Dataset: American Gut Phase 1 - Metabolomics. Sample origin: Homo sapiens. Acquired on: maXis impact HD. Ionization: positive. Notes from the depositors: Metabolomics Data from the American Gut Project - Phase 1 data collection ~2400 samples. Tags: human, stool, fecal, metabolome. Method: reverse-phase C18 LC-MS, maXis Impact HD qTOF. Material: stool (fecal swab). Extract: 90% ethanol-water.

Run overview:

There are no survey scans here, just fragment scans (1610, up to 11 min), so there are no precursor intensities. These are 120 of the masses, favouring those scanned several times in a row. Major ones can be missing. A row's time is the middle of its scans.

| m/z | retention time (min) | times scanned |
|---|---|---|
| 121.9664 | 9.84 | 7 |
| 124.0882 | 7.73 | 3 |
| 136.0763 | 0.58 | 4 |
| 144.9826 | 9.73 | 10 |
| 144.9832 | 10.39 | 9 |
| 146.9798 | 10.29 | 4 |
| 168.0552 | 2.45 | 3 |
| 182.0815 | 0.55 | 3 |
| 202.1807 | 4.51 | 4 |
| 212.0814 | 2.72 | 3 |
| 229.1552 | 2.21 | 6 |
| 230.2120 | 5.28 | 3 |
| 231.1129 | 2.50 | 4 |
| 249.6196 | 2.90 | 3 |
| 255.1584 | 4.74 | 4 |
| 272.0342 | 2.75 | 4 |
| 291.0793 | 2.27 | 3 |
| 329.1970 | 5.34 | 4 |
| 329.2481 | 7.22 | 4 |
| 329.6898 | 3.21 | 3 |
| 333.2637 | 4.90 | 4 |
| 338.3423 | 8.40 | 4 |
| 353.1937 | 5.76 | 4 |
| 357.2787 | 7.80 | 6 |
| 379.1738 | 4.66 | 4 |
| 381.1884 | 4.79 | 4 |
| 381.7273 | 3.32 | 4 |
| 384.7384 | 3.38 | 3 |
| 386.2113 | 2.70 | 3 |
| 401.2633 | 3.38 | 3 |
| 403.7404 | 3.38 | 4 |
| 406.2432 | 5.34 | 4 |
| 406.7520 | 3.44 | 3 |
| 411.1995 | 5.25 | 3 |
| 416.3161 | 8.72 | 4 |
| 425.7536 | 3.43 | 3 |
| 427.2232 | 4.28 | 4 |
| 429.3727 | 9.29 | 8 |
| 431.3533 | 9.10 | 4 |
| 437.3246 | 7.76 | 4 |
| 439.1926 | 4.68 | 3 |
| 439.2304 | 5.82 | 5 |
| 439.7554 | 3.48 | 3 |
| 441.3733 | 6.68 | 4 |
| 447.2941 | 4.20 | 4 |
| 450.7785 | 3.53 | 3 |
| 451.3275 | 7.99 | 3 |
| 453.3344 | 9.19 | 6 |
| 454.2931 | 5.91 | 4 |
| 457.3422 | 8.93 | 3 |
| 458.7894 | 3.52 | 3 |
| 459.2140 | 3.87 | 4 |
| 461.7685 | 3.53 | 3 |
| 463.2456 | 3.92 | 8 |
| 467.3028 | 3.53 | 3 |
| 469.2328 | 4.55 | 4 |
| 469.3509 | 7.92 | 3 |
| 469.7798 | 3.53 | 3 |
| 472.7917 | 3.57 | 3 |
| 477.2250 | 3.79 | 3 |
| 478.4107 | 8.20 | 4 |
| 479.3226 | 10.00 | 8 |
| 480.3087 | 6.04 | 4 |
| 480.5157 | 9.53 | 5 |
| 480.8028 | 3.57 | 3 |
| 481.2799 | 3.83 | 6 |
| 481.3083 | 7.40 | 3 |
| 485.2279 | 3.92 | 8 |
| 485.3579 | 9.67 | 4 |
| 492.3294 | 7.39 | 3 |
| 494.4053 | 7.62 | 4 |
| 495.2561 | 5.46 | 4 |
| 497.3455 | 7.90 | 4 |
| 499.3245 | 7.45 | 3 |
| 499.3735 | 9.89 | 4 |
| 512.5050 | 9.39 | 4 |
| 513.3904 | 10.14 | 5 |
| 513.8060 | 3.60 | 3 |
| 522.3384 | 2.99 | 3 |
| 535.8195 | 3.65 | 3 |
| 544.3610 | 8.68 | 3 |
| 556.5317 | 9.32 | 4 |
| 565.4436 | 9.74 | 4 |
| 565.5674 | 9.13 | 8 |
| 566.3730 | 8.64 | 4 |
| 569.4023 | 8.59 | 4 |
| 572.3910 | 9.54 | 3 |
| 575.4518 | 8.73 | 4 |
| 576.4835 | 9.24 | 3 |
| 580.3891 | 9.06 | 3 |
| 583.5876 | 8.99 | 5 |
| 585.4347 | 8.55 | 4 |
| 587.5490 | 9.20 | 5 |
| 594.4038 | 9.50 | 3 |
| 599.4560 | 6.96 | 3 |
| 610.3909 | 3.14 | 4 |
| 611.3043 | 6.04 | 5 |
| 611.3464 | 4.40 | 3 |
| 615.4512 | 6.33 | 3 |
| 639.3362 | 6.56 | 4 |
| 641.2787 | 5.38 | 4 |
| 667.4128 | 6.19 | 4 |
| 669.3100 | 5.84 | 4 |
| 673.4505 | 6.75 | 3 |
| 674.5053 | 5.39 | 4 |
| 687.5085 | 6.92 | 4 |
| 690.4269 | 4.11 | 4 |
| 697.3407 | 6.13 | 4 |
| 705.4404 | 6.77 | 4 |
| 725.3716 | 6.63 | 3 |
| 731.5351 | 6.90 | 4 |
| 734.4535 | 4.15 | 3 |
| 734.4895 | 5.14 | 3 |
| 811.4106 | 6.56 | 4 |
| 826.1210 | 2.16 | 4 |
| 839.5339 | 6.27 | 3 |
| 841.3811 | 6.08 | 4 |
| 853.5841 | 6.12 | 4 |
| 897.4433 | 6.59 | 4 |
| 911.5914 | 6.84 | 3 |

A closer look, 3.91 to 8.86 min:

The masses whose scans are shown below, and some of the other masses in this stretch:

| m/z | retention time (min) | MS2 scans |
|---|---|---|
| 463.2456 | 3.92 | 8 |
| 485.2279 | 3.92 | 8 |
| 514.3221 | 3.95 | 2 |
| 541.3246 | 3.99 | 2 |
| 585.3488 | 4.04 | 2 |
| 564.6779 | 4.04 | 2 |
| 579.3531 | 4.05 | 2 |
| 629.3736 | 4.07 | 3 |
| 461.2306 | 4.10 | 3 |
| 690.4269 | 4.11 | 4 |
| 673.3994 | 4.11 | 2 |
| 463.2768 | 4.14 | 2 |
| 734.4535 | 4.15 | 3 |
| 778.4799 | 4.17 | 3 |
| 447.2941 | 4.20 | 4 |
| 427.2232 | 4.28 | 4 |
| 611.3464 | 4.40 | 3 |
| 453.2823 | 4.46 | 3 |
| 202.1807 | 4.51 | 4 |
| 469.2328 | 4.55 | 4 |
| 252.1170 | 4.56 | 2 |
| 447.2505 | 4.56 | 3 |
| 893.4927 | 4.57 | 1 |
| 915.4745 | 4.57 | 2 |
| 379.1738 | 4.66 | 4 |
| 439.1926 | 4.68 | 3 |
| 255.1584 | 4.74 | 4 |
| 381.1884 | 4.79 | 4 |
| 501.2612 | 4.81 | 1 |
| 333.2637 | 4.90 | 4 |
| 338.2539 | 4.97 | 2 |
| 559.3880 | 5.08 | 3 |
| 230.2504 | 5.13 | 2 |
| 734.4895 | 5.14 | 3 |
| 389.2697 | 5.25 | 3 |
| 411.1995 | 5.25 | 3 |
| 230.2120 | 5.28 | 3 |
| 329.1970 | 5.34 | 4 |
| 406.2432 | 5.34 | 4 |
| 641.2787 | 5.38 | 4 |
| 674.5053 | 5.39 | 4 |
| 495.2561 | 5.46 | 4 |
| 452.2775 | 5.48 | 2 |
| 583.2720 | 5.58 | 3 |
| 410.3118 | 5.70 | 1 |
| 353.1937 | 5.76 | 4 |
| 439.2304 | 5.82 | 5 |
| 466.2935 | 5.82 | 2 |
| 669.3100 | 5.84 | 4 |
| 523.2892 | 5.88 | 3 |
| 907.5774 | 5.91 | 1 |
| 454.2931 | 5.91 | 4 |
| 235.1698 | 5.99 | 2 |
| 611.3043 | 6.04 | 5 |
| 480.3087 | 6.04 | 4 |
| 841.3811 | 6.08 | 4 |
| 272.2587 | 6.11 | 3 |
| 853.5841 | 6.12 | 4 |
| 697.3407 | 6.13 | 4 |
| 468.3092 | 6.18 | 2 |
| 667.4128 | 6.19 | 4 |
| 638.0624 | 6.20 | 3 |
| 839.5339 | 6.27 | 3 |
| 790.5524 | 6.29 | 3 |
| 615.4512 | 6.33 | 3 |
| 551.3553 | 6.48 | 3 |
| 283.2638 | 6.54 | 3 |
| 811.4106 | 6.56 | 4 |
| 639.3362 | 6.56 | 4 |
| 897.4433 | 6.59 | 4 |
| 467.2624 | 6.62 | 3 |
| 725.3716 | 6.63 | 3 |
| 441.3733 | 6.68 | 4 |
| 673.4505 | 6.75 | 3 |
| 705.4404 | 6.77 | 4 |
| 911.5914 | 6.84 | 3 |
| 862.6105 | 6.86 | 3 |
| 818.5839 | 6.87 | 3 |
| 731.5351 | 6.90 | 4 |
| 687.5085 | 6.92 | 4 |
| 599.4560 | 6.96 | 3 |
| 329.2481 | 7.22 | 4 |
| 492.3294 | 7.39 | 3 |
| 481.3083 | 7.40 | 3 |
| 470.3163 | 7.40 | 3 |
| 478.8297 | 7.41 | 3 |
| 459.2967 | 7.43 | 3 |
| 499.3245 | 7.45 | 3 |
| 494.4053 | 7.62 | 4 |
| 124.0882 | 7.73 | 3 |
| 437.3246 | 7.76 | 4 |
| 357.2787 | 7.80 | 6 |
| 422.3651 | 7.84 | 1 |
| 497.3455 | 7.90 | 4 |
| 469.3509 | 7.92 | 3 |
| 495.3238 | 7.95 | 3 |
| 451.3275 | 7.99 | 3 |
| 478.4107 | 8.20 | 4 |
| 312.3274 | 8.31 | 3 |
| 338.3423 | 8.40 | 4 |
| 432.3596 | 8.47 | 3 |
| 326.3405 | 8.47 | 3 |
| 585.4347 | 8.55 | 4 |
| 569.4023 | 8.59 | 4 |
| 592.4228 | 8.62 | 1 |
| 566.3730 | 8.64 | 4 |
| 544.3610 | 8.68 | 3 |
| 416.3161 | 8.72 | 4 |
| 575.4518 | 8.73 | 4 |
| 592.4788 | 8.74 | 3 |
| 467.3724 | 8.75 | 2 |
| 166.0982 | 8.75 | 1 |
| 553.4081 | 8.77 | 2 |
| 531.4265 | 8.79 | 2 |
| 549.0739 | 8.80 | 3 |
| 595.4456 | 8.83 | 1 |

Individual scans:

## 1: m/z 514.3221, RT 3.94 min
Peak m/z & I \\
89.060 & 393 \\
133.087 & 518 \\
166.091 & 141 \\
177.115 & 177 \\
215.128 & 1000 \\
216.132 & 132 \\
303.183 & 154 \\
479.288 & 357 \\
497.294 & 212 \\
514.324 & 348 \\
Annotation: Likely formula C23H44O11 ([M+NH4]+, ion C23H48NO11+). Confidence 0.92.
Peaks: 514.324 = C23H48NO11+ (precursor); 497.294 = C23H45O11+ (NH3 lost); 215.128 = C11H19O4+; 177.115 = C11H15NO+•; 89.060 = C4H9O2+
Candidates for C23H44O11 [M+NH4]+, with the chance of each: O=C(O)CCCCCCCC(=O)OCCOCCOCCOCCOCCOCCOCCO (in silico), p=20%; none of these, p=80%

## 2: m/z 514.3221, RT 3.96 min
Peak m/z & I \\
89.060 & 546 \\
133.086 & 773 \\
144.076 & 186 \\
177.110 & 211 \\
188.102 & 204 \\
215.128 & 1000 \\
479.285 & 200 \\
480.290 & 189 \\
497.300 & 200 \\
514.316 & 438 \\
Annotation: Likely formula C23H44O11 ([M+NH4]+, ion C23H48NO11+). Confidence 0.89.
Peaks: 514.316 = C23H48NO11+ (precursor); 479.285 = C23H43O10+ (H2O + NH3 lost); 215.128 = C11H19O4+; 89.060 = C4H9O2+
Candidates for C23H44O11 [M+NH4]+, with the chance of each: O=C(O)CCCCCCCC(=O)OCCOCCOCCOCCOCCOCCOCCO (in silico), p=18%; none of these, p=82%

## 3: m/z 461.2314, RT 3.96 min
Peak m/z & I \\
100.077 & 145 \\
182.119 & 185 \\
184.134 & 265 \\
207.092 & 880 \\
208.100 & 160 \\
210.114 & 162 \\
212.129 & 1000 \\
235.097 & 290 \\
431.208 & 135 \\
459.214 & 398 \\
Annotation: Ion formula probably C25H29N6O3+. This scan alone may not settle the call. Confidence 0.79.
Peaks: 235.097 = C14H11N4+; 212.129 = C14H16N2+•; 210.114 = C14H14N2+•; 208.100 = C14H12N2+•; 207.092 = C14H11N2+

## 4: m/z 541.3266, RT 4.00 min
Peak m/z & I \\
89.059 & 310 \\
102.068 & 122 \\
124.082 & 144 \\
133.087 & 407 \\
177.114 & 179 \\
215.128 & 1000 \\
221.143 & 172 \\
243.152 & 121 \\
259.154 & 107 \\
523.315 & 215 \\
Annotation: Neutral losses: H2O to 523.315. Small ions: 89.059 C4H9O2+. Possible markers: 89.059 (polyethylene glycol unit).

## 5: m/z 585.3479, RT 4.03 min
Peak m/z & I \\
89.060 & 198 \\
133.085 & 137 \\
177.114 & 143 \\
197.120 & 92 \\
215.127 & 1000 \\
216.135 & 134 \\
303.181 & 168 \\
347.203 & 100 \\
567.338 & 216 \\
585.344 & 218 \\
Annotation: Likely formula C27H52O13 ([M+H]+, ion C27H53O13+). Confidence 0.91.
Peaks: 585.344 = C27H53O13+ (precursor); 567.338 = C27H51O12+ (H2O lost); 303.181 = C15H27O6+; 215.127 = C11H19O4+; 89.060 = C4H9O2+
Candidates for C27H52O13 [M+H]+, with the chance of each: O=C(O)CCCCCCCC(=O)OCCOCCOCCOCCOCCOCCOCCOCCOCCO (in silico), p=17%; O=C(CCCCCCCC(=O)OCCOCCOCCOCCOCCO)OCCOCCOCCOCCO (in silico), p=4%; none of these, p=79%

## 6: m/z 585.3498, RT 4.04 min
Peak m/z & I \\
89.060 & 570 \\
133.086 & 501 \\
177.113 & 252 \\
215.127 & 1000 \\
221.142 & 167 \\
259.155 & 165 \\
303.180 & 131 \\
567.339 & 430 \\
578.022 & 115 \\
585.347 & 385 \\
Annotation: Likely formula C27H52O13 ([M+H]+, ion C27H53O13+). Confidence 0.75.
Peaks: 585.347 = C27H53O13+ (precursor); 567.339 = C27H51O12+ (H2O lost); 303.180 = C15H27O6+; 259.155 = C13H23O5+; 215.127 = C11H19O4+; 177.113 = C8H17O4+; 89.060 = C4H9O2+
Candidates for C27H52O13 [M+H]+, with the chance of each: O=C(O)CCCCCCCC(=O)OCCOCCOCCOCCOCCOCCOCCOCCOCCO (in silico), p=10%; C#CCOCCOCCOCCOCCOCCOCCOCCOCCOCCOCCOCCOCCO, p=6%; none of these, p=84%

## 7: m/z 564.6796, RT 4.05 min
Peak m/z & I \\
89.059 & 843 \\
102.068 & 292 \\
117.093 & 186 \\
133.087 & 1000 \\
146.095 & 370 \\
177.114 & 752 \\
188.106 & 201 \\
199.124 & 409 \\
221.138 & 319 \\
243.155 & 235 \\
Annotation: Small ions: 89.059 C4H9O2+. Possible markers: 89.059 (polyethylene glycol unit).

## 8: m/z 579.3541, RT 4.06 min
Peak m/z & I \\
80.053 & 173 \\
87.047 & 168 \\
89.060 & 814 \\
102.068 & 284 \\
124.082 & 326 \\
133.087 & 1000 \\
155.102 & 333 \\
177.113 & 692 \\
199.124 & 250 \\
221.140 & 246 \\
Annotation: Ion formula probably C32H51O9+. This scan alone may not settle the call.

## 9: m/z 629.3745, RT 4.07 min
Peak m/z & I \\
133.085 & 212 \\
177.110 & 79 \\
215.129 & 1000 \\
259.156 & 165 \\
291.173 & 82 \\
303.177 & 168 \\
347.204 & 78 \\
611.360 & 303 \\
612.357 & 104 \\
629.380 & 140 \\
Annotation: Ion formula probably C29H57O14+. This scan alone may not settle the call.

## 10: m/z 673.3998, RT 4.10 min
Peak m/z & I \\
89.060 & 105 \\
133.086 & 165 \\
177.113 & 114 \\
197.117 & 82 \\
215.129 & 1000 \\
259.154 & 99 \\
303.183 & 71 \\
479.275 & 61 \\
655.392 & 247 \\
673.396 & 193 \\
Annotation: Ion formula probably C31H61O15+. This scan alone may not settle the call.

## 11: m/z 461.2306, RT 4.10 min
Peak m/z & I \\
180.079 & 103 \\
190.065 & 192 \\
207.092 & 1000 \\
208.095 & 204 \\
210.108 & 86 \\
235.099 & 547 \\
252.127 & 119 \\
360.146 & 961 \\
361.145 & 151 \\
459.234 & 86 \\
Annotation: Likely formula C25H28N6O3 ([M+H]+, ion C25H29N6O3+). Confidence 0.72.
Peaks: 361.145 = C24H17N4+; 360.146 = C20H18N5O2+; 207.092 = C14H11N2+; 190.065 = C14H8N+; 180.079 = C13H10N+

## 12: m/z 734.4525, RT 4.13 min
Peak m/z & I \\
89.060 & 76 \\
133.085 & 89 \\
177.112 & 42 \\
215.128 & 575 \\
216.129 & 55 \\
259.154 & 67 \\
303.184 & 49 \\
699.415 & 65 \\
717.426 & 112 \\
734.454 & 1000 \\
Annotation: Likely formula C33H64O16 ([M+NH4]+, ion C33H68NO16+). Confidence 0.93.
Peaks: 734.454 = C33H68NO16+ (precursor); 717.426 = C33H65O16+ (NH3 lost); 699.415 = C33H63O15+ (H2O + NH3 lost); 259.154 = C13H23O5+; 215.128 = C11H19O4+; 177.112 = C8H17O4+; 89.060 = C4H9O2+
Candidates for C33H64O16 [M+NH4]+, with the chance of each: O=C(O)CCCCCCCC(=O)OCCOCCOCCOCCOCCOCCOCCOCCOCCOCCOCCOCCO (in silico), p=19%; none of these, p=81%

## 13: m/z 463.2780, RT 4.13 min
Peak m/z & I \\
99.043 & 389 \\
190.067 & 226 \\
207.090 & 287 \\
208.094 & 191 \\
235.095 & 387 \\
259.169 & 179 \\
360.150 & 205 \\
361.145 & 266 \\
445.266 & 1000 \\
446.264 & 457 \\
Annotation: Neutral losses: H2O to 445.266.

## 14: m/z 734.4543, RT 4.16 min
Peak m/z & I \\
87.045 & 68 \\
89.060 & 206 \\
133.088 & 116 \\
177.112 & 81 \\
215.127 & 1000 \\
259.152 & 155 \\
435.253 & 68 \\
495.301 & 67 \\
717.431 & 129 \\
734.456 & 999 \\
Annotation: Likely formula C33H64O16 ([M+NH4]+, ion C33H68NO16+). This scan alone may not settle the call. Confidence 0.87.
Peaks: 734.456 = C33H68NO16+ (precursor); 259.152 = C13H23O5+; 215.127 = C11H19O4+; 177.112 = C8H17O4+; 89.060 = C4H9O2+; 87.045 = C4H7O2+
Candidates for C33H64O16 [M+NH4]+, with the chance of each: O=C(O)CCCCCCCC(=O)OCCOCCOCCOCCOCCOCCOCCOCCOCCOCCOCCOCCO (in silico), p=16%; none of these, p=84%

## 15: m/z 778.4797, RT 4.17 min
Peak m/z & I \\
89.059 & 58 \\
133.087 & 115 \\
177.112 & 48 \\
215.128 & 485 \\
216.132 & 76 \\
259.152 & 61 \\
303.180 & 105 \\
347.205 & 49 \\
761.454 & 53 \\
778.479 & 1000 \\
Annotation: Likely formula C35H68O17 ([M+NH4]+, ion C35H72NO17+). Confidence 0.94.
Peaks: 778.479 = C35H72NO17+ (precursor); 761.454 = C35H69O17+ (NH3 lost); 347.205 = C17H31O7+; 303.180 = C15H27O6+; 215.128 = C11H19O4+; 177.112 = C8H17O4+; 89.059 = C4H9O2+
Candidates for C35H68O17 [M+NH4]+, with the chance of each: O=C(O)CCCCCCCC(=O)OCCOCCOCCOCCOCCOCCOCCOCCOCCOCCOCCOCCOCCO (in silico), p=20%; none of these, p=80%

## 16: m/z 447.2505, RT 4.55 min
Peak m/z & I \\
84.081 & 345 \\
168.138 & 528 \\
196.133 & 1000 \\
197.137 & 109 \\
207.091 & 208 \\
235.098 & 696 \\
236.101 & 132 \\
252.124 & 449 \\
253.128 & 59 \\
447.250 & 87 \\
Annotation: [M+H]+ of C25H30N6O2, probably CCCCC(=O)NC1(C(=O)NCc2ccc(-c3ccccc3-c3nn[nH]n3)cc2)CCCC1. Confidence 0.74.
Peaks: 447.250 = C25H31N6O2+ (precursor); 252.124 = C14H14N5+; 235.098 = C14H11N4+; 207.091 = C14H11N2+; 196.133 = C11H18NO2+; 168.138 = C10H18NO+; 84.081 = C5H10N+
Candidates for C25H30N6O2 [M+H]+, with the chance of each: CCCCC(=O)NC1(C(=O)NCc2ccc(-c3ccccc3-c3nn[nH]n3)cc2)CCCC1, p=74%; none of these, p=26%

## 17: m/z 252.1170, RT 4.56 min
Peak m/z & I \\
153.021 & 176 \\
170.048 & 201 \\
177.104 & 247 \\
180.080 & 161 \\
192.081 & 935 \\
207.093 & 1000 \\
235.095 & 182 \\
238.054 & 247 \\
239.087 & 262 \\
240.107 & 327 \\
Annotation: Unassigned.

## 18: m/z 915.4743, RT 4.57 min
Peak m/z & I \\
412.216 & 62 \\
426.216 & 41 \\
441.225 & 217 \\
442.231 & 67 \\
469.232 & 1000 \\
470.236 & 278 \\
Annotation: Comes out with scan 16, and the two masses fit one molecule, C25H30N6O2, as [M+H]+ there and [2M+Na]+ here. Tentatively CCCCC(=O)NC1(C(=O)NCc2ccc(-c3ccccc3-c3nn[nH]n3)cc2)CCCC1 (C25H30N6O2, [2M+Na]+). Another ion of the same compound would help confirm this. Confidence 0.60.
Peaks: 412.216 = C17H27N9NaO2+

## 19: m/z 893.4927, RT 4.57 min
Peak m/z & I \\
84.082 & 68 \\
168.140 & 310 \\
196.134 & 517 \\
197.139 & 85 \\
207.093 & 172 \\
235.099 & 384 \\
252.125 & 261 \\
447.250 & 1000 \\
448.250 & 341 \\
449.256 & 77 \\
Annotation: Comes out with scan 16, and together they fit one molecule, C25H30N6O2, as [M+H]+ there and [2M+H]+ here. That would make the ion C50H61N12O4+.
Peaks: 252.125 = C14H14N5+; 235.099 = C16H13NO+•; 196.134 = C11H18NO2+

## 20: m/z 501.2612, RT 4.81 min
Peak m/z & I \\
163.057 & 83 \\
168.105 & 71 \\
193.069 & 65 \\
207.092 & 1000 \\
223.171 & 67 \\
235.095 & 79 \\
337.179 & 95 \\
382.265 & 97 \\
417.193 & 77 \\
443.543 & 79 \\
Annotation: Ion formula probably C28H33N6O3+. Confidence 0.58.
Peaks: 337.179 = C22H25O3+; 207.092 = C14H11N2+

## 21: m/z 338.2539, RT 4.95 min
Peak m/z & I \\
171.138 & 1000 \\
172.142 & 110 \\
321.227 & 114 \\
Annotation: Composition C16H36NO6+; not identified further. Another ion of the same compound would help confirm this. Confidence 0.94.
Peaks: 321.227 = C16H33O6+ (NH3 lost); 171.138 = C10H19O2+

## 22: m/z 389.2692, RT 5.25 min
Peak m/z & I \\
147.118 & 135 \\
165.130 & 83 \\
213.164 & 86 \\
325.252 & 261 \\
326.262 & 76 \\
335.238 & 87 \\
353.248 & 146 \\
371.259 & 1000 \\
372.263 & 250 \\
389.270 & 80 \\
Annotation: Composition C24H37O4+; not identified further. Confidence 1.00. Class: Steroids and steroid derivatives.
Peaks: 389.270 = C24H37O4+ (precursor); 371.259 = C24H35O3+ (H2O lost); 353.248 = C24H33O2+ (2 H2O lost); 335.238 = C24H31O+ (3 H2O lost); 325.252 = C23H33O+ (CH2O2 + H2O lost); 213.164 = C16H21+; 147.118 = C11H15+

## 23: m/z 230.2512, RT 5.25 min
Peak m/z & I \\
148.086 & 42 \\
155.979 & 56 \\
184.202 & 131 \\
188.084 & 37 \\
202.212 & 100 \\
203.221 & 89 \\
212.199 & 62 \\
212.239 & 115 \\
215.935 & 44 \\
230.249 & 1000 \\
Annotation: Neutral losses: H2O to 212.239.

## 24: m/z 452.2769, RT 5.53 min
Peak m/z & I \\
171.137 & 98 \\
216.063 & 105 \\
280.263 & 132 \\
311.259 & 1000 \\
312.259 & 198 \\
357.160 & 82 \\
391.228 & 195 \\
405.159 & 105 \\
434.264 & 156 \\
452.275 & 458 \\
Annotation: Fragments are those of a lysophosphatidylethanolamine. Mass fits LPE 16:1, C21H42NO7P, as [M+H]+. Double-bond position and branching are not determined.
Peaks: 452.275 = C21H43NO7P+ (precursor); 434.264 = C21H41NO6P+ (H2O lost); 311.259 = C19H35O3+; 280.263 = C18H34NO+; 216.063 = C5H15NO6P+; 171.137 = C10H19O2+

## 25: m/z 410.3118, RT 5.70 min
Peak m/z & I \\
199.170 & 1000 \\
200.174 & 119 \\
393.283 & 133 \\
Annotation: Likely formula C20H40O7 ([M+NH4]+, ion C20H44NO7+). Confidence 0.99.
Peaks: 393.283 = C20H41O7+ (NH3 lost); 199.170 = C12H23O2+
Candidates for C20H40O7 [M+NH4]+, with the chance of each: CCCCCCCCCC(=O)OCCOCCOCCOCCOCCO, p=41%; none of these, p=59%

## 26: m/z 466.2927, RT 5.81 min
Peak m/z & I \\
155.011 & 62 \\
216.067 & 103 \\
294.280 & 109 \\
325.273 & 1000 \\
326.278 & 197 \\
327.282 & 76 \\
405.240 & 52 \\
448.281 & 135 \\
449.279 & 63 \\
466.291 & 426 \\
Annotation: [M+H]+ of LPE 17:1, C22H44NO7P (rule-based lipid annotation).
Peaks: 466.291 = C22H45NO7P+ (precursor); 448.281 = C22H43NO6P+ (H2O lost); 405.240 = C20H38O6P+ (C2H7NO lost); 325.273 = C20H37O3+; 294.280 = C19H36NO+; 155.011 = C3H8O5P+

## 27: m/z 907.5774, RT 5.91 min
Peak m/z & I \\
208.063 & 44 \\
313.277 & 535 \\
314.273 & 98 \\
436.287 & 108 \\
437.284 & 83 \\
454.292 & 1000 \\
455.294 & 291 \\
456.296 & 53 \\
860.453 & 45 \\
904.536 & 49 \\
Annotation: Composition C42H89N2O14P2+; not identified further. Confidence 1.00. Class: Glycerophospholipids.

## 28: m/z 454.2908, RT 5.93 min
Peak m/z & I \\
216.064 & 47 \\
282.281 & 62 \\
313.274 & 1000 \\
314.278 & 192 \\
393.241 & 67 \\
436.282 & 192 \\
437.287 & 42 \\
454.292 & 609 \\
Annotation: lysophosphatidylethanolamine; LPE 16:0; C21H44NO7P; [M+H]+.
Peaks: 454.292 = C21H45NO7P+ (precursor); 436.282 = C21H43NO6P+ (H2O lost); 393.241 = C19H38O6P+ (C2H7NO lost); 313.274 = C19H37O3+

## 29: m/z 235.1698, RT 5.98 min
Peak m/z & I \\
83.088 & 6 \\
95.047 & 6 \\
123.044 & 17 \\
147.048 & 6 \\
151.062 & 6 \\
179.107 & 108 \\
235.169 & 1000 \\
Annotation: Likely formula C15H22O2 ([M+H]+, ion C15H23O2+). Confidence 0.92.
Peaks: 235.169 = C15H23O2+ (precursor); 179.107 = C11H15O2+ (C4H8 lost); 123.044 = C7H7O2+
Candidates for C15H22O2 [M+H]+, with the chance of each: butyl 4-tert-butylbenzoate, CCCCOC(=O)c1ccc(C(C)(C)C)cc1, p=11%; CCc1ccc(C(=O)OC(CC)C(C)C)cc1, p=4%; heptyl 2-methylbenzoate, CCCCCCCOC(=O)c1ccccc1C, p=4%; none of these, p=81%

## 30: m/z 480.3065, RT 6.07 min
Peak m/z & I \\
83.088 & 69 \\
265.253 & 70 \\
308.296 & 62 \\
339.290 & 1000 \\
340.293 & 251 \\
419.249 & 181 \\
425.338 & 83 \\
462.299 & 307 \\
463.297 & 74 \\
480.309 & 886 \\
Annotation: Fragments are those of a lysophosphatidylethanolamine. Mass fits LPE 18:1, C23H46NO7P, as [M+H]+.
Peaks: 480.309 = C23H47NO7P+ (precursor); 462.299 = C23H45NO6P+ (H2O lost); 339.290 = C21H39O3+; 308.296 = C20H38NO+; 265.253 = C18H33O+

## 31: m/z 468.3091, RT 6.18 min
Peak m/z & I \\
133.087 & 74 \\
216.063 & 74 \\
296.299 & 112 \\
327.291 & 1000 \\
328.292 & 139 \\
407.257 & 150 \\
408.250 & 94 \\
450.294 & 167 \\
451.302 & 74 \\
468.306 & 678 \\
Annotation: LPE 17:0, C22H46NO7P, [M+H]+; lysophosphatidylethanolamine by its class-specific fragments.
Peaks: 408.250 = C19H39NO6P+ (C3H8O lost); 407.257 = C20H40O6P+ (C2H7NO lost); 216.063 = C5H15NO6P+

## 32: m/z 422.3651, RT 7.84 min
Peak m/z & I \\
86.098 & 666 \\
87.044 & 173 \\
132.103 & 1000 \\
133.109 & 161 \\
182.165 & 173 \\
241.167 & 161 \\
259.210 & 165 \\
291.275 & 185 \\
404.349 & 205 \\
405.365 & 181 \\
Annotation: Ion formula probably C26H48NO3+.

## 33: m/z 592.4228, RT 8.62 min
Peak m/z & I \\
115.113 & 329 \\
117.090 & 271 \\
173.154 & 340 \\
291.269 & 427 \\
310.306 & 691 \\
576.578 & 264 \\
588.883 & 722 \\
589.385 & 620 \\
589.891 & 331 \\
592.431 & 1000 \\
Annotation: Unassigned.

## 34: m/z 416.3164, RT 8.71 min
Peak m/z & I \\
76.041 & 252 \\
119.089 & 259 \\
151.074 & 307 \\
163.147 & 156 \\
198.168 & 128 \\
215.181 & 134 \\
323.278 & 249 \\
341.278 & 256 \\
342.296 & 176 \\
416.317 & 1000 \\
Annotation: [M+H-H2O]+ of C26H43NO4; probably Glycolithocholic acid, CC(CCC(=O)NCC(=O)O)C1CCC2C3CCC4CC(O)CCC4(C)C3CCC12C or a near isomer.

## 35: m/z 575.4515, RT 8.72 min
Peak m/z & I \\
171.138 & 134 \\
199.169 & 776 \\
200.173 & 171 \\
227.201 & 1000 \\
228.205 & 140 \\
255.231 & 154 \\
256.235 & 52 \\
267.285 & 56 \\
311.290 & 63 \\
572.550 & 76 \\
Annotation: Ion formula probably C32H63O8+. This scan alone may not settle the call. Confidence 0.80.
Peaks: 255.231 = C16H31O2+; 227.201 = C14H27O2+; 199.169 = C12H23O2+; 171.138 = C10H19O2+
Candidates for C32H62O8 [M+H]+, with the chance of each: CCCCCCCCCCCC(=O)OCCOCCOCCOCCOCCOC(=O)CCCCCCCCC, p=10%; none of these, p=90%

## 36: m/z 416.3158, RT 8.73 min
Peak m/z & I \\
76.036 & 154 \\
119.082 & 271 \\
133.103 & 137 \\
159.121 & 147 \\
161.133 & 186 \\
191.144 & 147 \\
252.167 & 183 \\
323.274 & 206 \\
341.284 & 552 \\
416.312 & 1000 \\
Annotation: Neutral losses: C2H5NO2 to 341.284. Small ions: 161.133 C12H17+.

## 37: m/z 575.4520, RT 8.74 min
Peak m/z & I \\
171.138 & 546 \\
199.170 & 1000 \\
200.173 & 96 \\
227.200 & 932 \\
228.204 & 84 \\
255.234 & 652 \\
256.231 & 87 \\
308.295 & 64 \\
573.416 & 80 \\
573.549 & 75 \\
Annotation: Ion formula probably C32H63O8+. This scan alone may not settle the call. Confidence 0.79.
Peaks: 227.200 = C14H27O2+; 199.170 = C12H23O2+; 171.138 = C10H19O2+

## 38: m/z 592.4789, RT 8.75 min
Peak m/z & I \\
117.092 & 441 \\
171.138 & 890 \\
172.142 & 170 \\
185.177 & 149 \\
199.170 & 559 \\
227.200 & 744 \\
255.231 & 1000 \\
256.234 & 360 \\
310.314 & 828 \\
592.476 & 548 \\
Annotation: Ion formula probably C32H66NO8+. This scan alone may not settle the call.

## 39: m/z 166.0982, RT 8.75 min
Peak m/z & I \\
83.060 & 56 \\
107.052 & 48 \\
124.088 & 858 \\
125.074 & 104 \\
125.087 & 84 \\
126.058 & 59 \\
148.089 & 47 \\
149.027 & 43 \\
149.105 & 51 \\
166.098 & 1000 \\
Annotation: Composition C8H12N3O+; not identified further. This scan alone may not settle the call.

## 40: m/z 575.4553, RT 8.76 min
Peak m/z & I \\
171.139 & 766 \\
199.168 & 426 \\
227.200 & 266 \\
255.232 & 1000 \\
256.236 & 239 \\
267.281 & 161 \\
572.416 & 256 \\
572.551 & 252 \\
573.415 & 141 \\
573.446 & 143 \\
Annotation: Ion formula probably C32H63O8+. This scan alone may not settle the call.

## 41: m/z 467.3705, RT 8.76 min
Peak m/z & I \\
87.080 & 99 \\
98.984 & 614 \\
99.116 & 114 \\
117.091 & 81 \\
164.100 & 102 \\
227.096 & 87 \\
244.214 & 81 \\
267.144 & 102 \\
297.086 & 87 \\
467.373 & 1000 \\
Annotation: Ion formula probably C26H52NaO5+. Another ion of the same compound would help confirm this. Confidence 0.67.
Peaks: 467.373 = C26H52NaO5+ (precursor); 117.091 = C6H13O2+; 99.116 = C7H15+; 87.080 = C5H11O+

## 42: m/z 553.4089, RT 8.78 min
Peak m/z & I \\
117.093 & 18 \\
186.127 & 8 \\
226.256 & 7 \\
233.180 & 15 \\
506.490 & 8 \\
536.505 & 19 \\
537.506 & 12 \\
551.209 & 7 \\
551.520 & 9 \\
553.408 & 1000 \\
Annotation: Ion formula probably C30H58NaO7+. This scan alone may not settle the call.

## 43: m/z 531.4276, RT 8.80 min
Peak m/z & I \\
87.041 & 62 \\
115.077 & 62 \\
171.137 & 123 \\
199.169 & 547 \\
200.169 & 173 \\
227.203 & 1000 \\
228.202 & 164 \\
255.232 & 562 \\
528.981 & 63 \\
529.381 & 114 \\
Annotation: Composition C30H59O7+; not identified further. This scan alone may not settle the call.

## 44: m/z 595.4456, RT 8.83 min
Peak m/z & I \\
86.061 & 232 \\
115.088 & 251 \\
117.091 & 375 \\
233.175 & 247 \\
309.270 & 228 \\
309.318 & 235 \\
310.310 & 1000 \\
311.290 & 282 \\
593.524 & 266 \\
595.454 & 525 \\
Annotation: Small ions: 117.091 C6H13O2+.

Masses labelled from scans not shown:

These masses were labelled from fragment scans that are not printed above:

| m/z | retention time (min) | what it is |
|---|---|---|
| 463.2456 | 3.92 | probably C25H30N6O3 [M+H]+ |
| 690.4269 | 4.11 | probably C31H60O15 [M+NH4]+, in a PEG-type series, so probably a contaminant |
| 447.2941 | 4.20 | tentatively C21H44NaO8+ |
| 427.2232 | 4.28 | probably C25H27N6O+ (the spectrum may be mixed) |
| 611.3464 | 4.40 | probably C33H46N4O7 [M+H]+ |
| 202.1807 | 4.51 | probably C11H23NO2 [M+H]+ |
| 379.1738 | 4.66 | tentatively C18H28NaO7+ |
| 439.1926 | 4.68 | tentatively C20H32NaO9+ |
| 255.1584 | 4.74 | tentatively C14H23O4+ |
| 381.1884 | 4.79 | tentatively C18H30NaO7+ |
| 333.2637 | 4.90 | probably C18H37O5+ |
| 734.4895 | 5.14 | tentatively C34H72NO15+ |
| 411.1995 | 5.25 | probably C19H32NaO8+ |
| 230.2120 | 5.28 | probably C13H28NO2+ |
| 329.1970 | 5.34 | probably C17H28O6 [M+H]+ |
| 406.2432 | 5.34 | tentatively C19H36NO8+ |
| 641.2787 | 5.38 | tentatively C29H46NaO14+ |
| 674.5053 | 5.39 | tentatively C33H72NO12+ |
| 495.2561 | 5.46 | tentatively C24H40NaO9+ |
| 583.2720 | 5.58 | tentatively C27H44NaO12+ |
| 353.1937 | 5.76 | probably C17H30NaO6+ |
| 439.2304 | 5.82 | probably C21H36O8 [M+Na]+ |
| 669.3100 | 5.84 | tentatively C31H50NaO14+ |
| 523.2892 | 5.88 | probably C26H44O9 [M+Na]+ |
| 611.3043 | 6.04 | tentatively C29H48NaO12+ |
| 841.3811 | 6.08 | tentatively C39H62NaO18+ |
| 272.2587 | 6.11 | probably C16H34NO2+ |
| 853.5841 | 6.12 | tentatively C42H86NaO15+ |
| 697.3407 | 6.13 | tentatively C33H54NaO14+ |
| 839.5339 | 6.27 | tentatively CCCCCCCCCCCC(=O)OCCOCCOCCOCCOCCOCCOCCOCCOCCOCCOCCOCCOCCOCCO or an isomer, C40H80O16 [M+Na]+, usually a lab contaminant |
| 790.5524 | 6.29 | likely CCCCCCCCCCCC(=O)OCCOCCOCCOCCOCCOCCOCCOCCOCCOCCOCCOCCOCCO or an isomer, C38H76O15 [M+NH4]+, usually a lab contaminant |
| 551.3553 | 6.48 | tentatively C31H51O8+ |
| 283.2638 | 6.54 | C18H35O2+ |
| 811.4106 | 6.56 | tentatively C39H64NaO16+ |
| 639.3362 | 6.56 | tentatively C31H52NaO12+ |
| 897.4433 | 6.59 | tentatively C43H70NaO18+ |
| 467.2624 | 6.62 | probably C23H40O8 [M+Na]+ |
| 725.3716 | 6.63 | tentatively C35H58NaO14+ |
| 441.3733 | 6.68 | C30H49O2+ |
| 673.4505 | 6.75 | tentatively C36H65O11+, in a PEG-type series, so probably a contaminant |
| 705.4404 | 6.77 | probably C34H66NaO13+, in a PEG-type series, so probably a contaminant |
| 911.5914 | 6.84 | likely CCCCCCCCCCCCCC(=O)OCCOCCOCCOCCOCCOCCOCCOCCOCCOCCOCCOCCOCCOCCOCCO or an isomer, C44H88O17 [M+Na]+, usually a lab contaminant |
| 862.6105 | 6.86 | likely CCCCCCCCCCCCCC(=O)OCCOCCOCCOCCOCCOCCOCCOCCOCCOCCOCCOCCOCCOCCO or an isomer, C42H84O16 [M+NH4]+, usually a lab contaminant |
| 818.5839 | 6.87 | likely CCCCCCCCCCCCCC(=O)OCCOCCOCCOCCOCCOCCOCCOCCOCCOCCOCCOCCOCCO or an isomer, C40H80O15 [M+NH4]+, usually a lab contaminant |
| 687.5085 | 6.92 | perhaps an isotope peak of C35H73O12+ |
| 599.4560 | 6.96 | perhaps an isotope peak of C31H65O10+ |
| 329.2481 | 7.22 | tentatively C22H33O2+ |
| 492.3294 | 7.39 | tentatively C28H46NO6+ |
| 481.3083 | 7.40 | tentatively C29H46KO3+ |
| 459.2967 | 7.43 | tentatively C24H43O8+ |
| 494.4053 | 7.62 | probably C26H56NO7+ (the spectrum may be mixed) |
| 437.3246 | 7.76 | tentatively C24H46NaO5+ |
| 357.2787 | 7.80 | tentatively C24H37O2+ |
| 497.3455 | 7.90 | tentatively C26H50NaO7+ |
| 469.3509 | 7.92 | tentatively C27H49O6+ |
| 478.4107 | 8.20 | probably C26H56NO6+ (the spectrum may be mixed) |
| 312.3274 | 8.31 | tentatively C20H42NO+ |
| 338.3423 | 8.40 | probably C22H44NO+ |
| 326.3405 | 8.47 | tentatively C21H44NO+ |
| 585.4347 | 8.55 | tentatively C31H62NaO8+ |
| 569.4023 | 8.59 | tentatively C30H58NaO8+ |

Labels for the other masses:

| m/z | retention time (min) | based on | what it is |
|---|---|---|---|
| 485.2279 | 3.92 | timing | probably [M+Na]+ of the molecule that gives 463.2456 (C25H30N6O3) |
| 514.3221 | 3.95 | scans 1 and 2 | probably C23H44O11 [M+NH4]+ |
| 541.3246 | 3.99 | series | probably an ethoxylated polymer, in a series with steps of C2H4O |
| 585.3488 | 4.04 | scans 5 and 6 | probably C27H52O13 [M+H]+, in a PEG-type series, so probably a contaminant |
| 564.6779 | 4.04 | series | probably an ethoxylated polymer, in a series with steps of C2H4O |
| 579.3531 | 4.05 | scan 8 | tentatively C32H51O9+, in a PEG-type series, so probably a contaminant |
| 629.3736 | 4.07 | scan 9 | tentatively C29H57O14+, in a PEG-type series, so probably a contaminant |
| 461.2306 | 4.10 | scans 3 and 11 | probably C25H28N6O3 [M+H]+ |
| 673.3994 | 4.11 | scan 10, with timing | probably [M+H]+ of the molecule that gives 690.4269 (C31H60O15), in a PEG-type series, so probably a contaminant |
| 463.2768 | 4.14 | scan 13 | no label |
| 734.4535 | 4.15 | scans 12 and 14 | probably C33H64O16 [M+NH4]+, in a PEG-type series, so probably a contaminant |
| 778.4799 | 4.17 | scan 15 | probably C35H68O17 [M+NH4]+, in a PEG-type series, so probably a contaminant |
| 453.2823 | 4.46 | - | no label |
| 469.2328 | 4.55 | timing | probably [M+Na]+ of the molecule that gives 447.2505 (C25H30N6O2) |
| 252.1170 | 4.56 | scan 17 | no label |
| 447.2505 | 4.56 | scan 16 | likely CCCCC(=O)NC1(C(=O)NCc2ccc(-c3ccccc3-c3nn[nH]n3)cc2)CCCC1, C25H30N6O2 [M+H]+ |
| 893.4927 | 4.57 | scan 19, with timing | probably [2M+H]+ of the molecule that gives 447.2505 (C25H30N6O2) |
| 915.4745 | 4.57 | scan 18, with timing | probably [2M+Na]+ of the molecule that gives 447.2505 (C25H30N6O2) |
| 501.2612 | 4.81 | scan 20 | tentatively C28H33N6O3+ |
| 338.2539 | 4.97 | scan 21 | probably C16H36NO6+ |
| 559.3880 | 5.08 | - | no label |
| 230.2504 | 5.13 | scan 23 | no label |
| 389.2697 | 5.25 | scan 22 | C24H37O4+ |
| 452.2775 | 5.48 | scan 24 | LPE 16:1, C21H42NO7P [M+H]+ |
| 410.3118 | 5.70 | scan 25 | probably C20H40O7 [M+NH4]+ |
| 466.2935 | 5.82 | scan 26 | LPE 17:1, C22H44NO7P [M+H]+ |
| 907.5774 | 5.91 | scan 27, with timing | probably [2M+H]+ of the molecule that gives 454.2931 (LPE 16:0) |
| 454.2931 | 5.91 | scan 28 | LPE 16:0, C21H44NO7P [M+H]+ |
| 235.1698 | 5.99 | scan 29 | probably C15H22O2 [M+H]+ |
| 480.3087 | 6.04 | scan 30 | LPE 18:1, C23H46NO7P [M+H]+ |
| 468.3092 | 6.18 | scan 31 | LPE 17:0, C22H46NO7P [M+H]+ |
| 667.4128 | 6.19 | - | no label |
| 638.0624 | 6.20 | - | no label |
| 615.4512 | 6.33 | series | probably an ethoxylated polymer, in a series with steps of C2H4O |
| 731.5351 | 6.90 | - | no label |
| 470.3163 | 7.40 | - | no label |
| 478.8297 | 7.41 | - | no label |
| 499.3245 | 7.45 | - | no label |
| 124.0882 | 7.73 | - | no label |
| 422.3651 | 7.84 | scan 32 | tentatively C26H48NO3+ |
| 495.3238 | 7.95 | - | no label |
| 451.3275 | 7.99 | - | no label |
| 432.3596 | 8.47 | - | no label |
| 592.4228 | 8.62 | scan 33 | no label |
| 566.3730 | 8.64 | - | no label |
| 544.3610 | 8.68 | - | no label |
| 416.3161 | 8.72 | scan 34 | likely Glycolithocholic acid or an isomer, C26H43NO4 [M+H-H2O]+ |
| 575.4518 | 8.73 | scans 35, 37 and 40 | tentatively C32H63O8+ |
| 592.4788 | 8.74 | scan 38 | tentatively C32H66NO8+ |
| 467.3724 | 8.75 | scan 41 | tentatively C26H52NaO5+ |
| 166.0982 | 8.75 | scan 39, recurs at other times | probably C8H12N3O+ (perhaps background, or a peak's tail) |
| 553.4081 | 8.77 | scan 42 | tentatively C30H58NaO7+ |
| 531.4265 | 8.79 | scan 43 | probably C30H59O7+ |
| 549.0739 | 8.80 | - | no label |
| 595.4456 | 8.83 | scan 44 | no label |

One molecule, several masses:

- At 3.92 min, 2 masses probably come from one molecule, C25H30N6O3: 463.2456 [M+H]+ and 485.2279 [M+Na]+.
- At 4.11 min, 2 masses probably come from one molecule, C31H60O15, in a PEG-type series, so probably a contaminant: 690.4269 [M+NH4]+ and 673.3994 [M+H]+.
- At 4.56 min, 4 masses probably come from one molecule, likely CCCCC(=O)NC1(C(=O)NCc2ccc(-c3ccccc3-c3nn[nH]n3)cc2)CCCC1 (C25H30N6O2): 447.2505 [M+H]+, 469.2328 [M+Na]+, 893.4927 [2M+H]+ and 915.4745 [2M+Na]+.
- At 5.91 min, 2 masses probably come from one molecule, LPE 16:0 (C21H44NO7P): 454.2931 [M+H]+ and 907.5774 [2M+H]+.